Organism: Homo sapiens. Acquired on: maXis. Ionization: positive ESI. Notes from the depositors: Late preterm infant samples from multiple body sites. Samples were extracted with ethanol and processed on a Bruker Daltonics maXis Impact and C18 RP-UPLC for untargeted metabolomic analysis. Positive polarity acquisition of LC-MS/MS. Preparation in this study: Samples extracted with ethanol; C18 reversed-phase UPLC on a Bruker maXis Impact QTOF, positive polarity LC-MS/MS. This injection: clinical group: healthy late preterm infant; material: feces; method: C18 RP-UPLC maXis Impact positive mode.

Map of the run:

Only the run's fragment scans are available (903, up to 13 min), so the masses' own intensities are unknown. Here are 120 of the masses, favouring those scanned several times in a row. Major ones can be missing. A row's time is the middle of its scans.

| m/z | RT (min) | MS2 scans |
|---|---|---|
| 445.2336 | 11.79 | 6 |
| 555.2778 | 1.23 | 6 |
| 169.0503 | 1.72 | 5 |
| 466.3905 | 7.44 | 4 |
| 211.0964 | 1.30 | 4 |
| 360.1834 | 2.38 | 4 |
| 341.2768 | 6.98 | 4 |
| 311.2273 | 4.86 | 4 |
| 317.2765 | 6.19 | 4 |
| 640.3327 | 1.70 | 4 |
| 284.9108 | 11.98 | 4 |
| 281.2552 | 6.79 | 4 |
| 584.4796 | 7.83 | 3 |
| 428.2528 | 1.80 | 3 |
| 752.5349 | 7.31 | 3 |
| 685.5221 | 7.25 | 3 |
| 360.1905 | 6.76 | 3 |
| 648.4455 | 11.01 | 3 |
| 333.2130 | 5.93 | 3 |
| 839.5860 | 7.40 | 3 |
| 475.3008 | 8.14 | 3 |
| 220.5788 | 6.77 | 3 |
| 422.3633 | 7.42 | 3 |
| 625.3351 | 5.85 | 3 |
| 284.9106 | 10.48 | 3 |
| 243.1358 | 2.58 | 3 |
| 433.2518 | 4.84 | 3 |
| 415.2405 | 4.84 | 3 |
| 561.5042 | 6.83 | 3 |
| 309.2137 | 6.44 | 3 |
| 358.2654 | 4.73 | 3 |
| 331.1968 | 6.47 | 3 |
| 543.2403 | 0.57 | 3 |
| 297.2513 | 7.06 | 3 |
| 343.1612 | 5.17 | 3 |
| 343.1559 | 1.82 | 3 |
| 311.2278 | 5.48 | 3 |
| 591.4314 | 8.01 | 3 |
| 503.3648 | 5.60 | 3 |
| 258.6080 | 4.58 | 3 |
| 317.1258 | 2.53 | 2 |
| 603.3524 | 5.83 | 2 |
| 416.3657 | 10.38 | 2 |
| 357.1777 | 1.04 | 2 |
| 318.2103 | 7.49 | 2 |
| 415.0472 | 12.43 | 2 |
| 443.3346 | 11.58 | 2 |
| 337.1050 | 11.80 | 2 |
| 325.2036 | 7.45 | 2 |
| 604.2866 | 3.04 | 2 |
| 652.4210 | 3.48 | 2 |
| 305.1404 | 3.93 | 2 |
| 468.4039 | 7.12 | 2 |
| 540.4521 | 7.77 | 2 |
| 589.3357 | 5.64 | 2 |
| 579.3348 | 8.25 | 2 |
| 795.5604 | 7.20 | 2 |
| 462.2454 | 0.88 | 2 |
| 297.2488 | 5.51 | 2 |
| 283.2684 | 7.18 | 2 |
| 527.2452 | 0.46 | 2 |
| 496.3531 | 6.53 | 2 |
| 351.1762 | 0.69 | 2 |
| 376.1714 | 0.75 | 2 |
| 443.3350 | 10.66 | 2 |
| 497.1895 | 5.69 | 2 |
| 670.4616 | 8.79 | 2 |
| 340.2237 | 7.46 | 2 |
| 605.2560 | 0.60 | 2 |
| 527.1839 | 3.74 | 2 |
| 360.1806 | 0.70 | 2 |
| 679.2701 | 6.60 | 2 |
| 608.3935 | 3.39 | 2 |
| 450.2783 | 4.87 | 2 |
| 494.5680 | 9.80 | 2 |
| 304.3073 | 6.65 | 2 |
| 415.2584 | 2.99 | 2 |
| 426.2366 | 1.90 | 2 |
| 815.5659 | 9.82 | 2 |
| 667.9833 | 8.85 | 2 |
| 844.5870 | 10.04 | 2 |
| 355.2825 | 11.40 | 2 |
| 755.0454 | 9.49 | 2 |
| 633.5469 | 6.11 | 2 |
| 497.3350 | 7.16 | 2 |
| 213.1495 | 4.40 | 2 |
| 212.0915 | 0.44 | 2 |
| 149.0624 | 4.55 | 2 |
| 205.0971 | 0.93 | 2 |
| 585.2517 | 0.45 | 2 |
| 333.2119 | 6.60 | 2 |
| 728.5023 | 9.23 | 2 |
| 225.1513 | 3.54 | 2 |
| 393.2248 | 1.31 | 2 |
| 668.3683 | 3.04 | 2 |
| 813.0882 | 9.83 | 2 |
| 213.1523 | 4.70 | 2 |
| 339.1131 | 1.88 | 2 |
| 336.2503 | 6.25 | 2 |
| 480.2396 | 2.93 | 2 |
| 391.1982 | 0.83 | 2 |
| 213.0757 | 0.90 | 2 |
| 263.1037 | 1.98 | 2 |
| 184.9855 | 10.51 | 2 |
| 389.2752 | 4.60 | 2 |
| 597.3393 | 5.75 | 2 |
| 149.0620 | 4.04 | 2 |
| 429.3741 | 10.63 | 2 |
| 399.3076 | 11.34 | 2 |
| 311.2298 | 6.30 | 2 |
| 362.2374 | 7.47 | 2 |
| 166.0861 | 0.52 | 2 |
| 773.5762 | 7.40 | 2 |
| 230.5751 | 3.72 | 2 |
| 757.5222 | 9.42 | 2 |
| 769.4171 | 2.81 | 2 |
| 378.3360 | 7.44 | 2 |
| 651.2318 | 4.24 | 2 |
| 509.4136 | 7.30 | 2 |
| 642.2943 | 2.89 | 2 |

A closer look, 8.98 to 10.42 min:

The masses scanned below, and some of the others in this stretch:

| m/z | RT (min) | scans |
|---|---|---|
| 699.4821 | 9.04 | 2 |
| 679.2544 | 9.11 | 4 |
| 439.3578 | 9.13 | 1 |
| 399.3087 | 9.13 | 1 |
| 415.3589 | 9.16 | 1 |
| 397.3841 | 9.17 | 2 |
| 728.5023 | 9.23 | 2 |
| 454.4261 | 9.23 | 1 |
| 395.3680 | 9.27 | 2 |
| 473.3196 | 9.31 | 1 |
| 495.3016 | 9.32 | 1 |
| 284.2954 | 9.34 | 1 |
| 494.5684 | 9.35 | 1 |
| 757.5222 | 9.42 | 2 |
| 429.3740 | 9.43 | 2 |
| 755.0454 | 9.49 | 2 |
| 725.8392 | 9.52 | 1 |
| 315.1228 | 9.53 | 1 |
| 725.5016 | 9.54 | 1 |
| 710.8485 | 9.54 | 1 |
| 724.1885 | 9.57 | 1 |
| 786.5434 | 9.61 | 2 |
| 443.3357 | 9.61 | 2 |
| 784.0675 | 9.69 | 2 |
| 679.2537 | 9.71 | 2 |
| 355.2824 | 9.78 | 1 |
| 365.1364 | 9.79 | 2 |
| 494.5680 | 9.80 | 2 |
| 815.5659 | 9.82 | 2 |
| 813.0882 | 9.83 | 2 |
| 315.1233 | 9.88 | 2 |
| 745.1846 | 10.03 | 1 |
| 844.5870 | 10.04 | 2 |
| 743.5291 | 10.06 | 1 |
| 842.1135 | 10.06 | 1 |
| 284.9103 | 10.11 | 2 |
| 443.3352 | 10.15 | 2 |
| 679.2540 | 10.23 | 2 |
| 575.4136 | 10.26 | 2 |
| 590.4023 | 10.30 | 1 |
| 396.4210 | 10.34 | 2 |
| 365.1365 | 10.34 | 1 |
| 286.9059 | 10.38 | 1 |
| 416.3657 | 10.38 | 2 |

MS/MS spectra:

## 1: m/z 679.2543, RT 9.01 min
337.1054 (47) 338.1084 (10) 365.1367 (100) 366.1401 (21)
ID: Candidate ion formulas, none certain: C40H39O10+ 0.16.

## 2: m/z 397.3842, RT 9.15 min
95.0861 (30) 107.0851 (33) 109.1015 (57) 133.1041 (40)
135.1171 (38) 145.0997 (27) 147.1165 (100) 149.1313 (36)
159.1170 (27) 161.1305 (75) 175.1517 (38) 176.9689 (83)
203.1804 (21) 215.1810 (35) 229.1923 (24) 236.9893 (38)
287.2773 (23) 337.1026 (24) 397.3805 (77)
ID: Best ion formula, uncertain: C29H49+. A better scan would help confirm this.
Fragment ions: 95.0861: C7H11+; 107.0851: C8H11+; 109.1015: C8H13+; 135.1171: C10H15+; 145.0997: C11H13+; 147.1165: C11H15+; 149.1313: C11H17+; 159.1170: C12H15+; 203.1804: C15H23+; 215.1810: C16H23+; 287.2773: C21H35+; 397.3805: C29H49+ (precursor)

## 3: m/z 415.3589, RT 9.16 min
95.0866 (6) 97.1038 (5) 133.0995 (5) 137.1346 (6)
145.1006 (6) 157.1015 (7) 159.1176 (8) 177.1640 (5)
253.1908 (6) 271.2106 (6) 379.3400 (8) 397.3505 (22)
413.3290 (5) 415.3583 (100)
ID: Ion C28H47O2+, likely [M+H]+ of C28H46O2; structure open.
Fragment ions: 95.0866: C7H11+; 133.0995: C10H13+; 137.1346: C10H17+; 145.1006: C11H13+; 157.1015: C12H13+; 159.1176: C12H15+; 177.1640: C13H21+; 379.3400: C28H43+; 397.3505: C28H45O+; 415.3583: C28H47O2+ (precursor)
Chance of each structure: CC(C)C(C)CC(O)C(C)C1CCC2C3=CC=C4CC(O)CCC4(C)C3CCC21C as [M+H]+: 29%; 22-Hydroxy Vitamin D4, C=C1CCC(O)CC1=CC=C1CCCC2(C)C1CCC2C(C)C(O)CC(C)C(C)C as [M+H]+: 5%; cathasterone, CC(C)C(C)CC(O)C(C)C1CCC2C3CC(=O)C4CC(O)CCC4(C)C3CCC12C as [M+H-H2O]+: 4%; not listed: 62%

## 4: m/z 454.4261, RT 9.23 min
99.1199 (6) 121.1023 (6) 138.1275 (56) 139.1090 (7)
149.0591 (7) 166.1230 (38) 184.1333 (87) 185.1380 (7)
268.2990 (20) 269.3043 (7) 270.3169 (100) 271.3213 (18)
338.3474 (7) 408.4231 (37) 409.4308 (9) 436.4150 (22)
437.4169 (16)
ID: [M+H]+ of C28H55NO3; a weak lead is 10-(octadecylamino)-10-oxodecanoic acid, CCCCCCCCCCCCCCCCCCNC(=O)CCCCCCCCC(=O)O or something close to it. Class: Fatty Acyls. A better scan would help confirm this.
Fragment ions: 121.1023: C9H13+; 138.1275: C9H16N+; 166.1230: C10H16NO+; 184.1333: C10H18NO2+; 268.2990: C18H38N+; 270.3169: C18H40N+; 408.4231: C27H54NO+; 436.4150: C28H54NO2+

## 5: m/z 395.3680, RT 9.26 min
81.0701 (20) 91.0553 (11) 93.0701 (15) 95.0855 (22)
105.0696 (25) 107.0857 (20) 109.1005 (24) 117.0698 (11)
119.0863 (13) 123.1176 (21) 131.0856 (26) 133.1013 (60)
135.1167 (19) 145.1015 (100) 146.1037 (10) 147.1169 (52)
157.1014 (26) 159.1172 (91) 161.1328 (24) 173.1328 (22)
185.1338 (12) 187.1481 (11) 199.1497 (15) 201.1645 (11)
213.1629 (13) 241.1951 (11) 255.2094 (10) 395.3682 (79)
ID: Best ion formula, uncertain: C29H47+. Class: Steroids and steroid derivatives.
Fragment ions: 81.0701: C6H9+; 91.0553: C7H7+; 93.0701: C7H9+; 95.0855: C7H11+; 105.0696: C8H9+; 107.0857: C8H11+; 109.1005: C8H13+; 117.0698: C9H9+; 119.0863: C9H11+; 123.1176: C9H15+; 131.0856: C10H11+; 133.1013: C10H13+; 135.1167: C10H15+; 145.1015: C11H13+; 147.1169: C11H15+; 157.1014: C12H13+; 159.1172: C12H15+; 161.1328: C12H17+; 173.1328: C13H17+; 185.1338: C14H17+; 187.1481: C14H19+; 199.1497: C15H19+; 201.1645: C15H21+; 213.1629: C16H21+; 241.1951: C18H25+; 255.2094: C19H27+; 395.3682: C29H47+ (precursor)
Chance of each structure: Ikshusterol, CCC(CCC(C)C1CCC2C3C(O)C=C4CC(O)CCC4(C)C3CCC12C)C(C)C as [M+H-2H2O]+: 19%; Stigmast-4-ene-3,6-diol, CCC(CCC(C)C1CCC2C3CC(O)C4=CC(O)CCC4(C)C3CCC12C)C(C)C as [M+H-2H2O]+: 4%; CCC(CCC(C)C1CCC2C3C=CC4=CC=CCC4(C)C3CCC12C)C(C)C as [M+H]+: 4%; not listed: 73%

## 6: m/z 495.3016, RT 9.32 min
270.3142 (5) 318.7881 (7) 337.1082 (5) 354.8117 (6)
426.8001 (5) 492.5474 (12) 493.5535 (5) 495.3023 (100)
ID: Ion formula C29H45NaO3P+; adduct and structure open. This ion alone may not settle the call.

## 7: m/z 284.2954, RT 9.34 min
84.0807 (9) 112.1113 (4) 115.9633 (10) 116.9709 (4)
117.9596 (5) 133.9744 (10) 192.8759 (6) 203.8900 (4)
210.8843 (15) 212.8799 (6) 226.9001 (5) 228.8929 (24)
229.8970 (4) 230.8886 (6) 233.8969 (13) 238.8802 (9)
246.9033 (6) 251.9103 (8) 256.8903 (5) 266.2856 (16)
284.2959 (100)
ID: Ion C18H38NO+, likely [M+H]+ of C18H37NO; structure open.

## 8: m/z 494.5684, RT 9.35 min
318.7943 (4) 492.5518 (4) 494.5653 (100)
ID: Best ion formula, uncertain: C34H72N+.

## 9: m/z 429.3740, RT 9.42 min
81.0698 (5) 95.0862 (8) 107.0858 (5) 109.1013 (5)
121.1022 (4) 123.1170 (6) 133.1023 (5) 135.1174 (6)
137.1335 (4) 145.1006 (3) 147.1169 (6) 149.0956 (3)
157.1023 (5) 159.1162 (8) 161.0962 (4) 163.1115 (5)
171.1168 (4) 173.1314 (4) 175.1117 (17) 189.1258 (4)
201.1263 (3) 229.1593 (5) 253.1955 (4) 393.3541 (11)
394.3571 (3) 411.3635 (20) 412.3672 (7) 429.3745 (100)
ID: [M+H]+ of C29H48O2; a weak lead is CCC(CCC(C)C1CCC2C3C(=O)C=C4CC(O)CCC4(C)C3CCC12C)C(C)C or something close to it. Class: Steroids and steroid derivatives.
Fragment ions: 81.0698: C6H9+; 95.0862: C7H11+; 107.0858: C8H11+; 109.1013: C8H13+; 121.1022: C9H13+; 123.1170: C9H15+; 133.1023: C10H13+; 135.1174: C10H15+; 137.1335: C10H17+; 145.1006: C11H13+; 147.1169: C11H15+; 149.0956: C10H13O+; 157.1023: C12H13+; 159.1162: C12H15+; 161.0962: C11H13O+; 163.1115: C11H15O+; 171.1168: C13H15+; 173.1314: C13H17+; 175.1117: C12H15O+; 189.1258: C13H17O+; 201.1263: C14H17O+; 229.1593: C16H21O+; 393.3541: C29H45+; 411.3635: C29H47O+; 429.3745: C29H49O2+ (precursor)
Chance of each structure for C29H48O2 [M+H]+: CCC(CCC(C)C1CCC2C3C(=O)C=C4CC(O)CCC4(C)C3CCC12C)C(C)C: 24%; 6alpha-hydroxystigmast-4-en-3-one, CCC(CCC(C)C1CCC2C3CC(O)C4=CC(=O)CCC4(C)C3CCC12C)C(C)C: 10%; CCC(CCC(C)C1CCC2C3C(C=O)=C4CC(O)CCC4(C)C3CCC12C)C(C)C: 5%; not listed: 61%

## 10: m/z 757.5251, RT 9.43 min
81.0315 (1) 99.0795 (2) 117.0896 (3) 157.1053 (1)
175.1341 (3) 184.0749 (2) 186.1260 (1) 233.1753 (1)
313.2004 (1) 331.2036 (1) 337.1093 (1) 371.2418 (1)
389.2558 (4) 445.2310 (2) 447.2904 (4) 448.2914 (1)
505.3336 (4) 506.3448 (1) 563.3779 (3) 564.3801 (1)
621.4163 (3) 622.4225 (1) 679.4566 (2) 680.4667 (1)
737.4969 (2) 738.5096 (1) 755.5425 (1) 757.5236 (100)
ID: Best ion formula, uncertain: C42H75N2NaO6P+. This ion alone may not settle the call.
Fragment ions: 99.0795: C6H11O+; 117.0896: C6H13O2+; 757.5236: C42H75N2NaO6P+ (precursor)

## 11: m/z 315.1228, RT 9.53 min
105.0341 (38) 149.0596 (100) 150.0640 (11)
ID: [M+H]+ of C18H18O5; probably Diethylene glycol dibenzoate, O=C(OCCOCCOC(=O)c1ccccc1)c1ccccc1 or a near isomer.
Fragment ions: 105.0341: C7H5O+; 149.0596: C9H9O2+
Chance of each structure for C18H18O5 [M+H]+: Diethylene glycol dibenzoate, O=C(OCCOCCOC(=O)c1ccccc1)c1ccccc1: 42%; not listed: 58%

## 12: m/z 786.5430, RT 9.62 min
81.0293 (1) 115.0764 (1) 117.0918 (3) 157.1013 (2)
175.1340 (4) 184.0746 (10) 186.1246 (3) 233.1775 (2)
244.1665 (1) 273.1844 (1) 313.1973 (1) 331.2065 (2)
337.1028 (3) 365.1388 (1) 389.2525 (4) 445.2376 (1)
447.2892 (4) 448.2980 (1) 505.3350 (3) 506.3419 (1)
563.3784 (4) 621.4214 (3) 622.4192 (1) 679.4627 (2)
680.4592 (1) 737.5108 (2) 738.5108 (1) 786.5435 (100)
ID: Best ion formula, uncertain: C44H78NNaO7P+. This ion alone may not settle the call.
Fragment ions: 115.0764: C6H11O2+; 117.0918: C6H13O2+; 157.1013: C12H13+; 175.1340: C9H19O3+; 186.1246: C11H17NNa+; 244.1665: C14H23NNaO+; 621.4214: C34H63NaO6P+; 786.5435: C44H78NNaO7P+ (precursor)

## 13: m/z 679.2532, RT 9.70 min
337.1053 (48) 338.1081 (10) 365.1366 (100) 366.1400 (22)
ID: Candidate ion formulas, none certain: C40H39O10+ 0.14.

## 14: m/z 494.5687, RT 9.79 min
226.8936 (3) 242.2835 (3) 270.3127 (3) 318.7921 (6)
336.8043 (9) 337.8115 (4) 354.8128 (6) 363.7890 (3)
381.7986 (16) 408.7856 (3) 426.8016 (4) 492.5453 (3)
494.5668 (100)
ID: Reads as inorganic or metal-containing ion.

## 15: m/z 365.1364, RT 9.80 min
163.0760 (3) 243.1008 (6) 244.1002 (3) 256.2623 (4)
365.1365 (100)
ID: Best ion formula, uncertain: C20H22NaO5+. A better scan would help confirm this.
Fragment ions: 163.0760: C10H11O2+; 365.1365: C20H22NaO5+ (precursor)

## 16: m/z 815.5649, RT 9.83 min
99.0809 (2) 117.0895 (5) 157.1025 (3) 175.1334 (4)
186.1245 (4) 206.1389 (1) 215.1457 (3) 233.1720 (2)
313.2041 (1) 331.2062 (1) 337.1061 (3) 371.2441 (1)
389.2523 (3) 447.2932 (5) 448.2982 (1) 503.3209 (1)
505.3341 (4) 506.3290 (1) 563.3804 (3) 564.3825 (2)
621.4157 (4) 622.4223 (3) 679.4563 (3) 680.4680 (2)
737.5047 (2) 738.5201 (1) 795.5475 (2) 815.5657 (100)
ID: Best ion formula, uncertain: C46H81NaO8P+. This ion alone may not settle the call.
Fragment ions: 99.0809: C6H11O+; 117.0895: C6H13O2+; 157.1025: C12H13+; 175.1334: C9H19O3+; 215.1457: C15H19O+; 737.5047: C40H75NaO8P+; 815.5657: C46H81NaO8P+ (precursor)

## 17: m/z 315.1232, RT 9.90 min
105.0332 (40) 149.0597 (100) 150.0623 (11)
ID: [M+H]+ of C18H18O5; probably Diethylene glycol dibenzoate, O=C(OCCOCCOC(=O)c1ccccc1)c1ccccc1 or a near isomer.
Fragment ions: 105.0332: C7H5O+; 149.0597: C9H9O2+
Chance of each structure for C18H18O5 [M+H]+: Diethylene glycol dibenzoate, O=C(OCCOCCOC(=O)c1ccccc1)c1ccccc1: 42%; not listed: 58%

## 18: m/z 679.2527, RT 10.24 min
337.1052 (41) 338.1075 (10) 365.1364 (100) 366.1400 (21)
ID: Candidate ion formulas, none certain: C40H39O10+ 0.13.

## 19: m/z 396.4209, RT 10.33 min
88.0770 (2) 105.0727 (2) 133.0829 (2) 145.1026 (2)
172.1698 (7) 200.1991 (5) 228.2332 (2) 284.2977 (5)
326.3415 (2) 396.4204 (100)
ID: Ion C26H54NO+, likely [M+H]+ of C26H53NO; structure open. A better scan would help confirm this.
Fragment ions: 88.0770: C4H10NO+; 172.1698: C10H22NO+; 200.1991: C12H26NO+; 228.2332: C14H30NO+; 284.2977: C18H38NO+; 326.3415: C21H44NO+; 396.4204: C26H54NO+ (precursor)
Chance of each structure for C26H53NO [M+H]+: N-octyloctadecanamide, CCCCCCCCCCCCCCCCCC(=O)NCCCCCCCC: 26%; N-hexadecyldecanamide, CCCCCCCCCCCCCCCCNC(=O)CCCCCCCCC: 13%; 16-methyl-N-octylheptadecanamide, CCCCCCCCNC(=O)CCCCCCCCCCCCCCC(C)C: 9%; N,N-dimethyltetracosanamide, CCCCCCCCCCCCCCCCCCCCCCCC(=O)N(C)C: 5%; not listed: 47%

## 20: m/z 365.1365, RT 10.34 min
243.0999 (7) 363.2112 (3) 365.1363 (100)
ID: Best ion formula, uncertain: C20H22NaO5+. A better scan would help confirm this.

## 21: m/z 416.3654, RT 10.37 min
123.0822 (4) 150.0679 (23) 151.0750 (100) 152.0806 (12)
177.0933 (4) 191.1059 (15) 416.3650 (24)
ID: Candidate ion formulas, none certain: C26H46N3O+ 0.33.

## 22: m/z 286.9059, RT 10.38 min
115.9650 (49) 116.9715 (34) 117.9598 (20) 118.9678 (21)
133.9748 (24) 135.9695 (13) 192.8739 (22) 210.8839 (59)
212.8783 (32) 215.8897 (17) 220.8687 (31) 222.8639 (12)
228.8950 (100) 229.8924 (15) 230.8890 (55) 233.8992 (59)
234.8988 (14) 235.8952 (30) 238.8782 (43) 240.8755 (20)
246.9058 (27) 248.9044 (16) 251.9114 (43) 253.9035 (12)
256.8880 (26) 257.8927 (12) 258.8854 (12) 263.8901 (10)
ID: Reads as inorganic or metal-containing ion.

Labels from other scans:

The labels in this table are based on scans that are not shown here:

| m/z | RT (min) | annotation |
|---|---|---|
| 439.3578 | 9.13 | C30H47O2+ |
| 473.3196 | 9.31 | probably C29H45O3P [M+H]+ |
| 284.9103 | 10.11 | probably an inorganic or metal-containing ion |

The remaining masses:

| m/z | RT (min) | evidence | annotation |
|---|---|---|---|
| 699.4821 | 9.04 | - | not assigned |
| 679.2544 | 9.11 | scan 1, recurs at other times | not assigned (perhaps background, or a peak's tail) |
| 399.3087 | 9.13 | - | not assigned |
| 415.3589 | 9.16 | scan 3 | probably C28H46O2 [M+H]+ |
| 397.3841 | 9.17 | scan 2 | tentatively C29H49+ |
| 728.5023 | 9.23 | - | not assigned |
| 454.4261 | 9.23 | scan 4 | tentatively 10-(octadecylamino)-10-oxodecanoic acid or an isomer, C28H55NO3 [M+H]+, usually a lab contaminant |
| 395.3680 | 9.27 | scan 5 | tentatively C29H47+ |
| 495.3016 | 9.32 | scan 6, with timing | probably [M+Na]+ of the molecule that gives 473.3196 (C29H45O3P) |
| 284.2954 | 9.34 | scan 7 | probably C18H37NO [M+H]+ |
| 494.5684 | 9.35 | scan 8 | tentatively C34H72N+ |
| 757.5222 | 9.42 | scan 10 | tentatively C42H75N2NaO6P+ |
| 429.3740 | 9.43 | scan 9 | tentatively CCC(CCC(C)C1CCC2C3C(=O)C=C4CC(O)CCC4(C)C3CCC12C)C(C)C or an isomer, C29H48O2 [M+H]+ |
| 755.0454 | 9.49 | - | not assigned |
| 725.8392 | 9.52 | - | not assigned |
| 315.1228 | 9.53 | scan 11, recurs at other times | likely Diethylene glycol dibenzoate or an isomer, C18H18O5 [M+H]+, usually a lab contaminant (perhaps background, or a peak's tail) |
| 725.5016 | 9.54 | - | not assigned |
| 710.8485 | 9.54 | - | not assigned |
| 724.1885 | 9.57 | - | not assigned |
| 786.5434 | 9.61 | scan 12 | tentatively C44H78NNaO7P+ |
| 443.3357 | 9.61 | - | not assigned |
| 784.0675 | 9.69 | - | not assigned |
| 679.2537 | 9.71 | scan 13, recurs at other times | not assigned (perhaps background, or a peak's tail) |
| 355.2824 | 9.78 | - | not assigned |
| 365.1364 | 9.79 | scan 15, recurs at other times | tentatively C20H22NaO5+ (perhaps background, or a peak's tail) |
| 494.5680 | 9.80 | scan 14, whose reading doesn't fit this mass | not assigned |
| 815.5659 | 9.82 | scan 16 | tentatively C46H81NaO8P+ |
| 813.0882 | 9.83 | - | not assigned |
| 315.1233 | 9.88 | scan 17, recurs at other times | likely Diethylene glycol dibenzoate or an isomer, C18H18O5 [M+H]+, usually a lab contaminant (perhaps background, or a peak's tail) |
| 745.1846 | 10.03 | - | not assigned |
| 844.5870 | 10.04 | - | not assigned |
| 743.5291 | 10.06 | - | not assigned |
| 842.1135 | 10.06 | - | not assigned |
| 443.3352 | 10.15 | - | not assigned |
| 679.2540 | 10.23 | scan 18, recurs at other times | not assigned (perhaps background, or a peak's tail) |
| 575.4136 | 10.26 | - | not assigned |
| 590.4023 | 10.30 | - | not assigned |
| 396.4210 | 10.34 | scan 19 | probably C26H53NO [M+H]+ |
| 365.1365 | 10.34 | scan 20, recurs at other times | tentatively C20H22NaO5+ (perhaps background, or a peak's tail) |
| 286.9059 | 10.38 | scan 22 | probably an inorganic or metal-containing ion |
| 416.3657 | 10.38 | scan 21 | not assigned |

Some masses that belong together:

- At 9.31 min, 2 masses probably come from one molecule, C29H45O3P: 473.3196 [M+H]+ and 495.3016 [M+Na]+.